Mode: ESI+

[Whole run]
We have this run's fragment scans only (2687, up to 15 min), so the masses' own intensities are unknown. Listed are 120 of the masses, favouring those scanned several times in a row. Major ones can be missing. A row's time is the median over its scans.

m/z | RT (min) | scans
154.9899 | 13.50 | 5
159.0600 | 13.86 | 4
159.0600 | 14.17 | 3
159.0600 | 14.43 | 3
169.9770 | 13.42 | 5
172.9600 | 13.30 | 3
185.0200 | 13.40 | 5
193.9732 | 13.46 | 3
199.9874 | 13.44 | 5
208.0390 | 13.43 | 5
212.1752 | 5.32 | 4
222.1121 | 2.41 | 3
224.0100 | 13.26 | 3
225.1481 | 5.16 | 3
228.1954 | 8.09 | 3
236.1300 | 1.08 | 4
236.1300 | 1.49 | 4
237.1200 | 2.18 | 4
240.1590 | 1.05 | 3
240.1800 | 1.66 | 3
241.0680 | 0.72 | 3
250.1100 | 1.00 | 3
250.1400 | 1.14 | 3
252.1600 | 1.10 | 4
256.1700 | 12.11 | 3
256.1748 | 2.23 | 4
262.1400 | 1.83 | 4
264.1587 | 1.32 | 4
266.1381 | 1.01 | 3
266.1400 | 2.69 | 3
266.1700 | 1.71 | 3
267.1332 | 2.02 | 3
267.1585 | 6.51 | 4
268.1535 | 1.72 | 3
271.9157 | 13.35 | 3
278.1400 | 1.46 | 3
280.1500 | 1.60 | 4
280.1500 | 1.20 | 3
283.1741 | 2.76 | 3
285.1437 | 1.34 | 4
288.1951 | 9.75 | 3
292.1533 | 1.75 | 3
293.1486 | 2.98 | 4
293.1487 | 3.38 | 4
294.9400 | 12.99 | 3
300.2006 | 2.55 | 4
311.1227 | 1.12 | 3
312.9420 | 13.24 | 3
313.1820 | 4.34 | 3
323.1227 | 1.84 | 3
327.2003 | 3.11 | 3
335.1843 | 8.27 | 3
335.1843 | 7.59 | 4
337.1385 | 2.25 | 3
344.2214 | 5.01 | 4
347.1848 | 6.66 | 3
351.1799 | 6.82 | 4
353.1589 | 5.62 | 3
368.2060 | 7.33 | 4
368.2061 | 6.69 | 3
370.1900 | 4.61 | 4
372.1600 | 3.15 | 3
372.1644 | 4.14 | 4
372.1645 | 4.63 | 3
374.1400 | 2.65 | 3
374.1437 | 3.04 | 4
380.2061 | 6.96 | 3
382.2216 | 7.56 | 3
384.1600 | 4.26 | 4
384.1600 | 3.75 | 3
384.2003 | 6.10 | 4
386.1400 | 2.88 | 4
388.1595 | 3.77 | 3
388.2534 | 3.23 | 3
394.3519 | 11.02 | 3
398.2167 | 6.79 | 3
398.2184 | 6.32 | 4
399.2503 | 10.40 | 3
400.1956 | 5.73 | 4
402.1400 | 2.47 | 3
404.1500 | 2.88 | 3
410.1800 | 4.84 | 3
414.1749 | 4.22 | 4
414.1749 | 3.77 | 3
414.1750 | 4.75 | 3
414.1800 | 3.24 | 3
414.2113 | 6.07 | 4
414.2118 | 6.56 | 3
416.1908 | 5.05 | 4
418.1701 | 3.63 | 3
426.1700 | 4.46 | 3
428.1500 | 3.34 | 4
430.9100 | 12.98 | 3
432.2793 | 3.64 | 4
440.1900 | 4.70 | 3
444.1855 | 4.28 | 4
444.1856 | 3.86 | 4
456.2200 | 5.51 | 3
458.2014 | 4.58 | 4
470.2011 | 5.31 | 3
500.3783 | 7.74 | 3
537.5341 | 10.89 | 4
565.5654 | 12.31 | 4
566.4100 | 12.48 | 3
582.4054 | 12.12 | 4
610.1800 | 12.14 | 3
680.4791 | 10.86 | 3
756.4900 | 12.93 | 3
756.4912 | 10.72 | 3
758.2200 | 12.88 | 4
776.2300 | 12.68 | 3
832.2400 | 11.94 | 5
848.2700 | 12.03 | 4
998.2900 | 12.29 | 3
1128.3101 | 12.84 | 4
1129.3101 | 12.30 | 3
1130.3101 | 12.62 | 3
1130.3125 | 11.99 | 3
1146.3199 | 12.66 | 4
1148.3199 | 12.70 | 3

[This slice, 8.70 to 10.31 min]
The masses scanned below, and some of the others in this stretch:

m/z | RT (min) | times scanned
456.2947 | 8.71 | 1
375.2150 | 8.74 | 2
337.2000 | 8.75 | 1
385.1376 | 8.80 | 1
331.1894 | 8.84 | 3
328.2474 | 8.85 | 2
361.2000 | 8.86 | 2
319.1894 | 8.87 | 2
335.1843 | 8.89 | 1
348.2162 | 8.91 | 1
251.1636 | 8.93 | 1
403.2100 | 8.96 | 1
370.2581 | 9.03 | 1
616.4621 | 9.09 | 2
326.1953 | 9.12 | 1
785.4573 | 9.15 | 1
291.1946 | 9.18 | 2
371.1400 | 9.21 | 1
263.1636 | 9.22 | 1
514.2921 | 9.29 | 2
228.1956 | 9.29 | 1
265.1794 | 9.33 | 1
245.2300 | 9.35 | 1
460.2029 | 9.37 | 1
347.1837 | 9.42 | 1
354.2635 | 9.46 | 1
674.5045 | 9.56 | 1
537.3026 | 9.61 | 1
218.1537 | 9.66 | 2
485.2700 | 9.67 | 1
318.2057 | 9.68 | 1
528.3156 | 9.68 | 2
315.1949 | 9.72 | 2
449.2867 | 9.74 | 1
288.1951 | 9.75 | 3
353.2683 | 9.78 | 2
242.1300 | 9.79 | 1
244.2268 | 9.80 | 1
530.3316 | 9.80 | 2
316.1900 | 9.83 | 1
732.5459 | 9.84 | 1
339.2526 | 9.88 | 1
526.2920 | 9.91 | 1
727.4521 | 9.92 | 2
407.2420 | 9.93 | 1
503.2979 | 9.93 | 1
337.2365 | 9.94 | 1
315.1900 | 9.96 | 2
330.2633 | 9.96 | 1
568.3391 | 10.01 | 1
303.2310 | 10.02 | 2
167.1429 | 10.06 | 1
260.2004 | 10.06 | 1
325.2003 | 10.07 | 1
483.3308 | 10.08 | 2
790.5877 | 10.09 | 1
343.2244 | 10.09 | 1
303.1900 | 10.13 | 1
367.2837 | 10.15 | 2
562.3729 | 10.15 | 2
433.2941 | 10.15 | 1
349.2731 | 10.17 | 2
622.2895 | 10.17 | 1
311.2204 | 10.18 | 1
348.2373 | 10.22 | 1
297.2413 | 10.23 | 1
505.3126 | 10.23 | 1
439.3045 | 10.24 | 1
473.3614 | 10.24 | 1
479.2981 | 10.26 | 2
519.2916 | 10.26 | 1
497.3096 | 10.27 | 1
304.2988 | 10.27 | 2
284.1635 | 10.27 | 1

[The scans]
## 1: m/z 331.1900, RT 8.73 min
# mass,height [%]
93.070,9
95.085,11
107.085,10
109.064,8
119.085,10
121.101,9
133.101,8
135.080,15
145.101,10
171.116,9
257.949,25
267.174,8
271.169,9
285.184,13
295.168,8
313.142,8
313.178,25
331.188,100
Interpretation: Ion formula C20H27O4+; adduct and structure open.

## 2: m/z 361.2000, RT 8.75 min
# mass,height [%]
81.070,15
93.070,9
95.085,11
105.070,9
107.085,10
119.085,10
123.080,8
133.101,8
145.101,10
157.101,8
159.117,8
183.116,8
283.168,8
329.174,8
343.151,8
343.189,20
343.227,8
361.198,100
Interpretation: Ion formula C21H29O5+; adduct and structure open.

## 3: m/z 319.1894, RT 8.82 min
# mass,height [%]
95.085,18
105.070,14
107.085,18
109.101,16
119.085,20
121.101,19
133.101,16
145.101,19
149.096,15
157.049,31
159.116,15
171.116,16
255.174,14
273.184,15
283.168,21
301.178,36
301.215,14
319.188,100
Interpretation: Ion formula C19H27O4+; adduct and structure open.

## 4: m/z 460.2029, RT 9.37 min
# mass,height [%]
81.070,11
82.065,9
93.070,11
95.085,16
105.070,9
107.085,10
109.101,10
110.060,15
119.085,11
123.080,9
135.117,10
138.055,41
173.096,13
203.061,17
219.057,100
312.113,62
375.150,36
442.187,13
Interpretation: Small ions: 138.055 C7H8NO2+, 119.085 C9H11+, 110.060 C6H8NO+, 95.085 C7H11+, 81.070 C6H9+.

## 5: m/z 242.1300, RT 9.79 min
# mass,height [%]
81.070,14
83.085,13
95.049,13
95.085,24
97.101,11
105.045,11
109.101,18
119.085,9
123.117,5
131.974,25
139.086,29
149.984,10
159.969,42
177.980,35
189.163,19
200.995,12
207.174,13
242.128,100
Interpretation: Small ions: 139.086 C7H11N2O+, 109.101 C8H13+, 95.085 C7H11+, 95.049 C6H7O+, 81.070 C6H9+.

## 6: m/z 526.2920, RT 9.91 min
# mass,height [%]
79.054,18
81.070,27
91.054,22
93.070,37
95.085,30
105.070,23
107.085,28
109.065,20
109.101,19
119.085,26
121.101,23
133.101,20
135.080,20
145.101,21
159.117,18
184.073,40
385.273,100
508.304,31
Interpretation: Ion formula C27H45NO7P+; adduct and structure open. Class: Glycerophospholipids.

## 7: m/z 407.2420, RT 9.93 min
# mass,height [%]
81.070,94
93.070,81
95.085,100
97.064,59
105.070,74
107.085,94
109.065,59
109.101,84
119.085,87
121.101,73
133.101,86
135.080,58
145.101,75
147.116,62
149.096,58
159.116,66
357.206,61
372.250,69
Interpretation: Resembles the [M+H]+ spectrum of 5-[5-(acetyloxymethyl)-1,2,4a-trimethyl-7-oxo-3,4,8,8a-tetrahydro-2H-naphthalen-1-yl]-3-methylpentanoic acid (CC(=O)OCC1=CC(=O)CC2C1(C)CCC(C)C2(C)CCC(C)CC(=O)O, m/z 379.2479); the precursor differs by +CO. (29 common, 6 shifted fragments) Ion C23H35O6+, neutral C23H34O6. Treat the relationship as a lead only.

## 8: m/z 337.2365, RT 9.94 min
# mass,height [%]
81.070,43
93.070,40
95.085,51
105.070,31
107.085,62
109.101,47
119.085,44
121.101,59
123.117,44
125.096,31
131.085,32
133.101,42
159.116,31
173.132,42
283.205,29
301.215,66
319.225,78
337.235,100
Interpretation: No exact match. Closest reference: FA 18:2;O3 ([M+H-H2O]+ 311.2217), shifted by +26.0157 (+C2H2). (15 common, 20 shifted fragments) That gives C20H33O4+. Likely change: C2H2 more (two carbons and a double bond). Treat the relationship as a lead only.

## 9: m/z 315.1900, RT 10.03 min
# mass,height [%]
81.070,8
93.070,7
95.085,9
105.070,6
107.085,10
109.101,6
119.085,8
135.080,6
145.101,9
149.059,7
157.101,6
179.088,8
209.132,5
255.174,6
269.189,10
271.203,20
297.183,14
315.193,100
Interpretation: Small ions: 119.085 C9H11+, 107.085 C8H11+, 95.085 C7H11+, 93.070 C7H9+, 81.070 C6H9+.

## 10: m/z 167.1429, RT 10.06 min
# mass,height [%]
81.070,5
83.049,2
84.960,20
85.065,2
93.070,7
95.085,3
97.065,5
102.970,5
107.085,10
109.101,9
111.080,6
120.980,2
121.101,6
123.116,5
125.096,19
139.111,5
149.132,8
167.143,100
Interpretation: Neutral losses: H2O to 149.132, C2H4 to 139.111, C3H6 to 125.096, C4H8 to 111.080. Ion formula C11H19O+; adduct and structure open.

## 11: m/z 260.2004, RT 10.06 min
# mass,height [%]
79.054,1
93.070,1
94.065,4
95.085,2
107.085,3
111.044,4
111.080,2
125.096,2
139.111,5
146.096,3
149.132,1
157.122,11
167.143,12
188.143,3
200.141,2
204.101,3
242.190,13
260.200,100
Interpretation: Ion formula C17H26NO+; adduct and structure open.

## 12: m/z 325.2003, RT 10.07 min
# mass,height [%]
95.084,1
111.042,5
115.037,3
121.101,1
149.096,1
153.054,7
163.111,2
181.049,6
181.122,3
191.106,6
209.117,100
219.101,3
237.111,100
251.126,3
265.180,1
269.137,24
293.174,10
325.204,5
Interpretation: Neutral losses: CH4O to 293.174, C4H8 to 269.137. Likely formula C18H28O5 ([M+H]+, ion C18H29O5+).

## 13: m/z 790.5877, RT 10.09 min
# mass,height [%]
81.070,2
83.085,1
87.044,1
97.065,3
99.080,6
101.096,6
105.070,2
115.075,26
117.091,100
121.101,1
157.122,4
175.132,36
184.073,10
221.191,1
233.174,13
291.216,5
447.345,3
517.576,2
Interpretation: [M+NH4]+ of C39H80O14, probably CC(O)COC(C)COC(C)COC(C)COC(C)COC(C)COC(C)COC(C)COC(C)COC(C)COC(C)COC(C)COC(C)CO. Class: Organooxygen compounds.
Chance of each structure for C39H80O14 [M+NH4]+: CC(O)COC(C)COC(C)COC(C)COC(C)COC(C)COC(C)COC(C)COC(C)COC(C)COC(C)COC(C)COC(C)CO 0.76; other 0.24

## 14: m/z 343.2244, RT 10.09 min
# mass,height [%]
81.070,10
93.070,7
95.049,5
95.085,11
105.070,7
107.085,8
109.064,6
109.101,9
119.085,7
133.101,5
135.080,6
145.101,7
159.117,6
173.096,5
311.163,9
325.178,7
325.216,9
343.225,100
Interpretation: Ion formula C20H32NaO3+; adduct and structure open. Another ion of the same compound would help confirm this.

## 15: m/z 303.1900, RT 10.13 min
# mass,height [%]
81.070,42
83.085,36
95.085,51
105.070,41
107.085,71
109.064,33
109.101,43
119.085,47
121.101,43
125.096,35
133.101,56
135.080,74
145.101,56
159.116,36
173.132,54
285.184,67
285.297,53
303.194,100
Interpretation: Small ions: 173.132 C13H17+, 119.085 C9H11+, 109.101 C8H13+, 107.085 C8H11+, 95.085 C7H11+.

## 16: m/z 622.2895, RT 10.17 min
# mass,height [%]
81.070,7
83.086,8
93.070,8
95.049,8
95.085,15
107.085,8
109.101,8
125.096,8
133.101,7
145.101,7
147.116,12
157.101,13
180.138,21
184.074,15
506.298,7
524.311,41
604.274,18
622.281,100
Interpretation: Neutral losses: H3PO4 to 524.311. Small ions: 157.101 C12H13+, 147.116 C11H15+, 109.101 C8H13+, 107.085 C8H11+, 95.085 C7H11+.

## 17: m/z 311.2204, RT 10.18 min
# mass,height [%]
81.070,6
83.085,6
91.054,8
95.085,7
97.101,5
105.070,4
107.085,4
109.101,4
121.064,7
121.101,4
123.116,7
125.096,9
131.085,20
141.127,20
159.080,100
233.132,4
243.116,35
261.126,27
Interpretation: Tentative composition C18H31O4+.

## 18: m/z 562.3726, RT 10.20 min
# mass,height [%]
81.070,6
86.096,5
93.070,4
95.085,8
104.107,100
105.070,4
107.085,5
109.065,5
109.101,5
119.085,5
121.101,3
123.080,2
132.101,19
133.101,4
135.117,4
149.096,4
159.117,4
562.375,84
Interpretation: Tentatively LDGCC 22:6, CCC=CCC=CCC=CCC=CCC=CCC=CCCC(=O)OCC(O)COC(OCC[N+](C)(C)C)C(=O)[O-] or a related isomer (C32H51NO7, [M+H]+).

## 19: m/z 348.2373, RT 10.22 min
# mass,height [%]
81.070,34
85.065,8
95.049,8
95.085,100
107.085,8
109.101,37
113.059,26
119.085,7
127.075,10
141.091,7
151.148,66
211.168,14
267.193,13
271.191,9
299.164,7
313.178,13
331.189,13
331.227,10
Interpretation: Tentative composition C17H34NO6+.

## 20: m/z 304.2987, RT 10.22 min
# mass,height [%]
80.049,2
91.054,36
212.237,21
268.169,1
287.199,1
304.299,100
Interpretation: Ion formula C21H38N+; adduct and structure open. Class: Benzene and substituted derivatives.

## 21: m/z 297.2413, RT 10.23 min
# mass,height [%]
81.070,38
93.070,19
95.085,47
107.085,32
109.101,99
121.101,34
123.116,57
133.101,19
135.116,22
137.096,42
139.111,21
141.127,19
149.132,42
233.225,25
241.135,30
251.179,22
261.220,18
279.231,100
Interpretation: Ion formula C18H33O3+; adduct and structure open.

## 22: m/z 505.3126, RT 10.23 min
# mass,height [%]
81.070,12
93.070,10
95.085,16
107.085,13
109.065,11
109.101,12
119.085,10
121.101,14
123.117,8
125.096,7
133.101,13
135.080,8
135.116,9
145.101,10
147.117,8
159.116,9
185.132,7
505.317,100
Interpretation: Small ions: 109.101 C8H13+, 109.065 C7H9O+, 107.085 C8H11+, 95.085 C7H11+, 81.070 C6H9+. Formula candidates: C27H46NaO7+, score 0.48.

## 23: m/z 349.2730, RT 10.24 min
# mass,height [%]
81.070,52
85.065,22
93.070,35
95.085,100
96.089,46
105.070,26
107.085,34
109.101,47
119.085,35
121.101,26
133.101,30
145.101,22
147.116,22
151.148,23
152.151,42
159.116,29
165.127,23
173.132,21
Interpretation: Ion formula C22H37O3+; adduct and structure open.

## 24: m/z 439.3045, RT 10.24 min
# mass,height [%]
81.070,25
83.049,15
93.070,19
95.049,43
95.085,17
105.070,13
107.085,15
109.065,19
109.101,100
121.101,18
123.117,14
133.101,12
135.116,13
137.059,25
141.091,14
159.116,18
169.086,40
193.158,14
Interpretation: Ion formula C25H43O6+; adduct and structure open.

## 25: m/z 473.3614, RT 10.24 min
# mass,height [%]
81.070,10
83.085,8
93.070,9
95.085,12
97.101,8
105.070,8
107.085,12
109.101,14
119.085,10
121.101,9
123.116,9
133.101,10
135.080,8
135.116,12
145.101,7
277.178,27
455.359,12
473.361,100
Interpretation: Ion formula C30H49O4+; adduct and structure open.

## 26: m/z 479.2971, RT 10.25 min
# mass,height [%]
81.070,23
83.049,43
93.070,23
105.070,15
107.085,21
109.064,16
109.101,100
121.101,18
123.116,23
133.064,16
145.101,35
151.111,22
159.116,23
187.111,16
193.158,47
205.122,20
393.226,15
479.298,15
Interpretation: Ion formula C27H43O7+; adduct and structure open.

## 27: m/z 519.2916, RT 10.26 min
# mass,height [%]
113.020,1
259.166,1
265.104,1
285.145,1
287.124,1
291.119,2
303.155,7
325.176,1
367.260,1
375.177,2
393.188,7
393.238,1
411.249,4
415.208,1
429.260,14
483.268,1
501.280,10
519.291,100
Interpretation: Likely formula C27H44O8 ([M+Na]+, ion C27H44NaO8+).

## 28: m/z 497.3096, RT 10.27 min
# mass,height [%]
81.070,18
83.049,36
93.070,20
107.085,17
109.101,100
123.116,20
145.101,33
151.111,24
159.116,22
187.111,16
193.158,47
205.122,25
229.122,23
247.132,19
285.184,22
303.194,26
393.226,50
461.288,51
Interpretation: Appears at about the same time as scan 27, and the two masses fit one molecule, C27H44O8, as [M+Na]+ there and [M+H]+ here. The ion is then C27H45O8+.

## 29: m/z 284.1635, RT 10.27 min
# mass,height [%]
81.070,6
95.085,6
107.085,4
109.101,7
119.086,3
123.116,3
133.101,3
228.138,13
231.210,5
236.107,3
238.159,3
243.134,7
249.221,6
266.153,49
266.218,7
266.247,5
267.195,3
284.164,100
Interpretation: Likely formula C18H21NO2 ([M+H]+, ion C18H22NO2+).

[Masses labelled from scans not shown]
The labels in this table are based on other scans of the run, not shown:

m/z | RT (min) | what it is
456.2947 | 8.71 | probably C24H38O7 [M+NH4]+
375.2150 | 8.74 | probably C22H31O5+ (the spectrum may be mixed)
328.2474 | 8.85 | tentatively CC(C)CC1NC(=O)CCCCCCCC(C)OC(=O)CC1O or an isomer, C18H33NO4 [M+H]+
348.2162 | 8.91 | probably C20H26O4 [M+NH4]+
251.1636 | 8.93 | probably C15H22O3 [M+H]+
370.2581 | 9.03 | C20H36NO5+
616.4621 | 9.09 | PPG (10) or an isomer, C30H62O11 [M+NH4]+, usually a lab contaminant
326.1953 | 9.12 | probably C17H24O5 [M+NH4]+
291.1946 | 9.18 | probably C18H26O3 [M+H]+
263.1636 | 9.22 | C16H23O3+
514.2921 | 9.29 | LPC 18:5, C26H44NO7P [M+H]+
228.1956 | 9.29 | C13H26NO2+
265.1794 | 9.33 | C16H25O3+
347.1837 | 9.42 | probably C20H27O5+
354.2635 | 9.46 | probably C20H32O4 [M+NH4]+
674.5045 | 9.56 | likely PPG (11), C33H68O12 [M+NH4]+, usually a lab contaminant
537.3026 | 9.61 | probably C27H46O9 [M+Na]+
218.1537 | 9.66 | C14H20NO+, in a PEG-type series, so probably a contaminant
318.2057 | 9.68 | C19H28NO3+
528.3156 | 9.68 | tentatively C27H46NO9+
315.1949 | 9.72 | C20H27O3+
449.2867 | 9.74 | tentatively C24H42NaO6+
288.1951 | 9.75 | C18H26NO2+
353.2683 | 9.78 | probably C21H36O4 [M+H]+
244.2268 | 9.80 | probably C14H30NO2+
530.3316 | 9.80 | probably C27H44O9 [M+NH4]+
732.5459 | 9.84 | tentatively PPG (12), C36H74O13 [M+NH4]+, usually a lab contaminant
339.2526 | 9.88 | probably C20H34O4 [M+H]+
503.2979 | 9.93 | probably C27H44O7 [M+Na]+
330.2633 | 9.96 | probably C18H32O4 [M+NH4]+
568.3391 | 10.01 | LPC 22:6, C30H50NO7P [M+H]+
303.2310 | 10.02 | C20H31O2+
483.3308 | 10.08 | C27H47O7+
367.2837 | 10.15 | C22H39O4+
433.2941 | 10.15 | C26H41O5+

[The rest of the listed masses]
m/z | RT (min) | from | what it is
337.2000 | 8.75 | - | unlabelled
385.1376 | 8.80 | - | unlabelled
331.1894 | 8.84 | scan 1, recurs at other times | C20H27O4+ (perhaps background, or a peak's tail)
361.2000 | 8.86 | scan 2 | C21H29O5+
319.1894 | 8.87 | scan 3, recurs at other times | C19H27O4+ (perhaps background, or a peak's tail)
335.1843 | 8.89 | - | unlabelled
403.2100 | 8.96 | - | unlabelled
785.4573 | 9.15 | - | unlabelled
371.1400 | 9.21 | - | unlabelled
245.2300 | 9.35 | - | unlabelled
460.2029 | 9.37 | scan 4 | unlabelled
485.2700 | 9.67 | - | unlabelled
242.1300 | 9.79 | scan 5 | unlabelled
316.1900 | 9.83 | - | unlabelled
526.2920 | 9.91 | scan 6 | C27H45NO7P+
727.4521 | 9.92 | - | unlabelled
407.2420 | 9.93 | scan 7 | probably C23H34O6 [M+H]+
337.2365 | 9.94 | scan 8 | C20H33O4+
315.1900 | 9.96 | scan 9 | unlabelled
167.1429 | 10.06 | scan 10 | C11H19O+
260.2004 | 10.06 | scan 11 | C17H26NO+
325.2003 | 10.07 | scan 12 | probably C18H28O5 [M+H]+
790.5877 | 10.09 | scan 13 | likely CC(O)COC(C)COC(C)COC(C)COC(C)COC(C)COC(C)COC(C)COC(C)COC(C)COC(C)COC(C)COC(C)CO, C39H80O14 [M+NH4]+, usually a lab contaminant
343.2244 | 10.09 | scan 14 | probably C20H32NaO3+
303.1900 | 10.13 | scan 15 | unlabelled
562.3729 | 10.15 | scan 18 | tentatively LDGCC 22:6 or an isomer, C32H51NO7 [M+H]+
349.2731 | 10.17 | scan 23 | C22H37O3+
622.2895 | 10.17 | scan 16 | unlabelled
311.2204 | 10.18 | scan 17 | tentatively C18H31O4+
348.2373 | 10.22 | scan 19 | tentatively C17H34NO6+
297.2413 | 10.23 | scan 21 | C18H33O3+
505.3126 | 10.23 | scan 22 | unlabelled
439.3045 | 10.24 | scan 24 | C25H43O6+
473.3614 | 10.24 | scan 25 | C30H49O4+
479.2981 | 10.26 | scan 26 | C27H43O7+
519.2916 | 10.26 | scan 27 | probably C27H44O8 [M+Na]+
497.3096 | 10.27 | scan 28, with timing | probably [M+H]+ of the molecule that gives 519.2916 (C27H44O8)
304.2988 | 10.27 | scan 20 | C21H38N+
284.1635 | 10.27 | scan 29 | probably C18H21NO2 [M+H]+

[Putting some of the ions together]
- At 10.26 min, 2 masses probably come from one molecule, C27H44O8: 519.2916 [M+Na]+ and 497.3096 [M+H]+.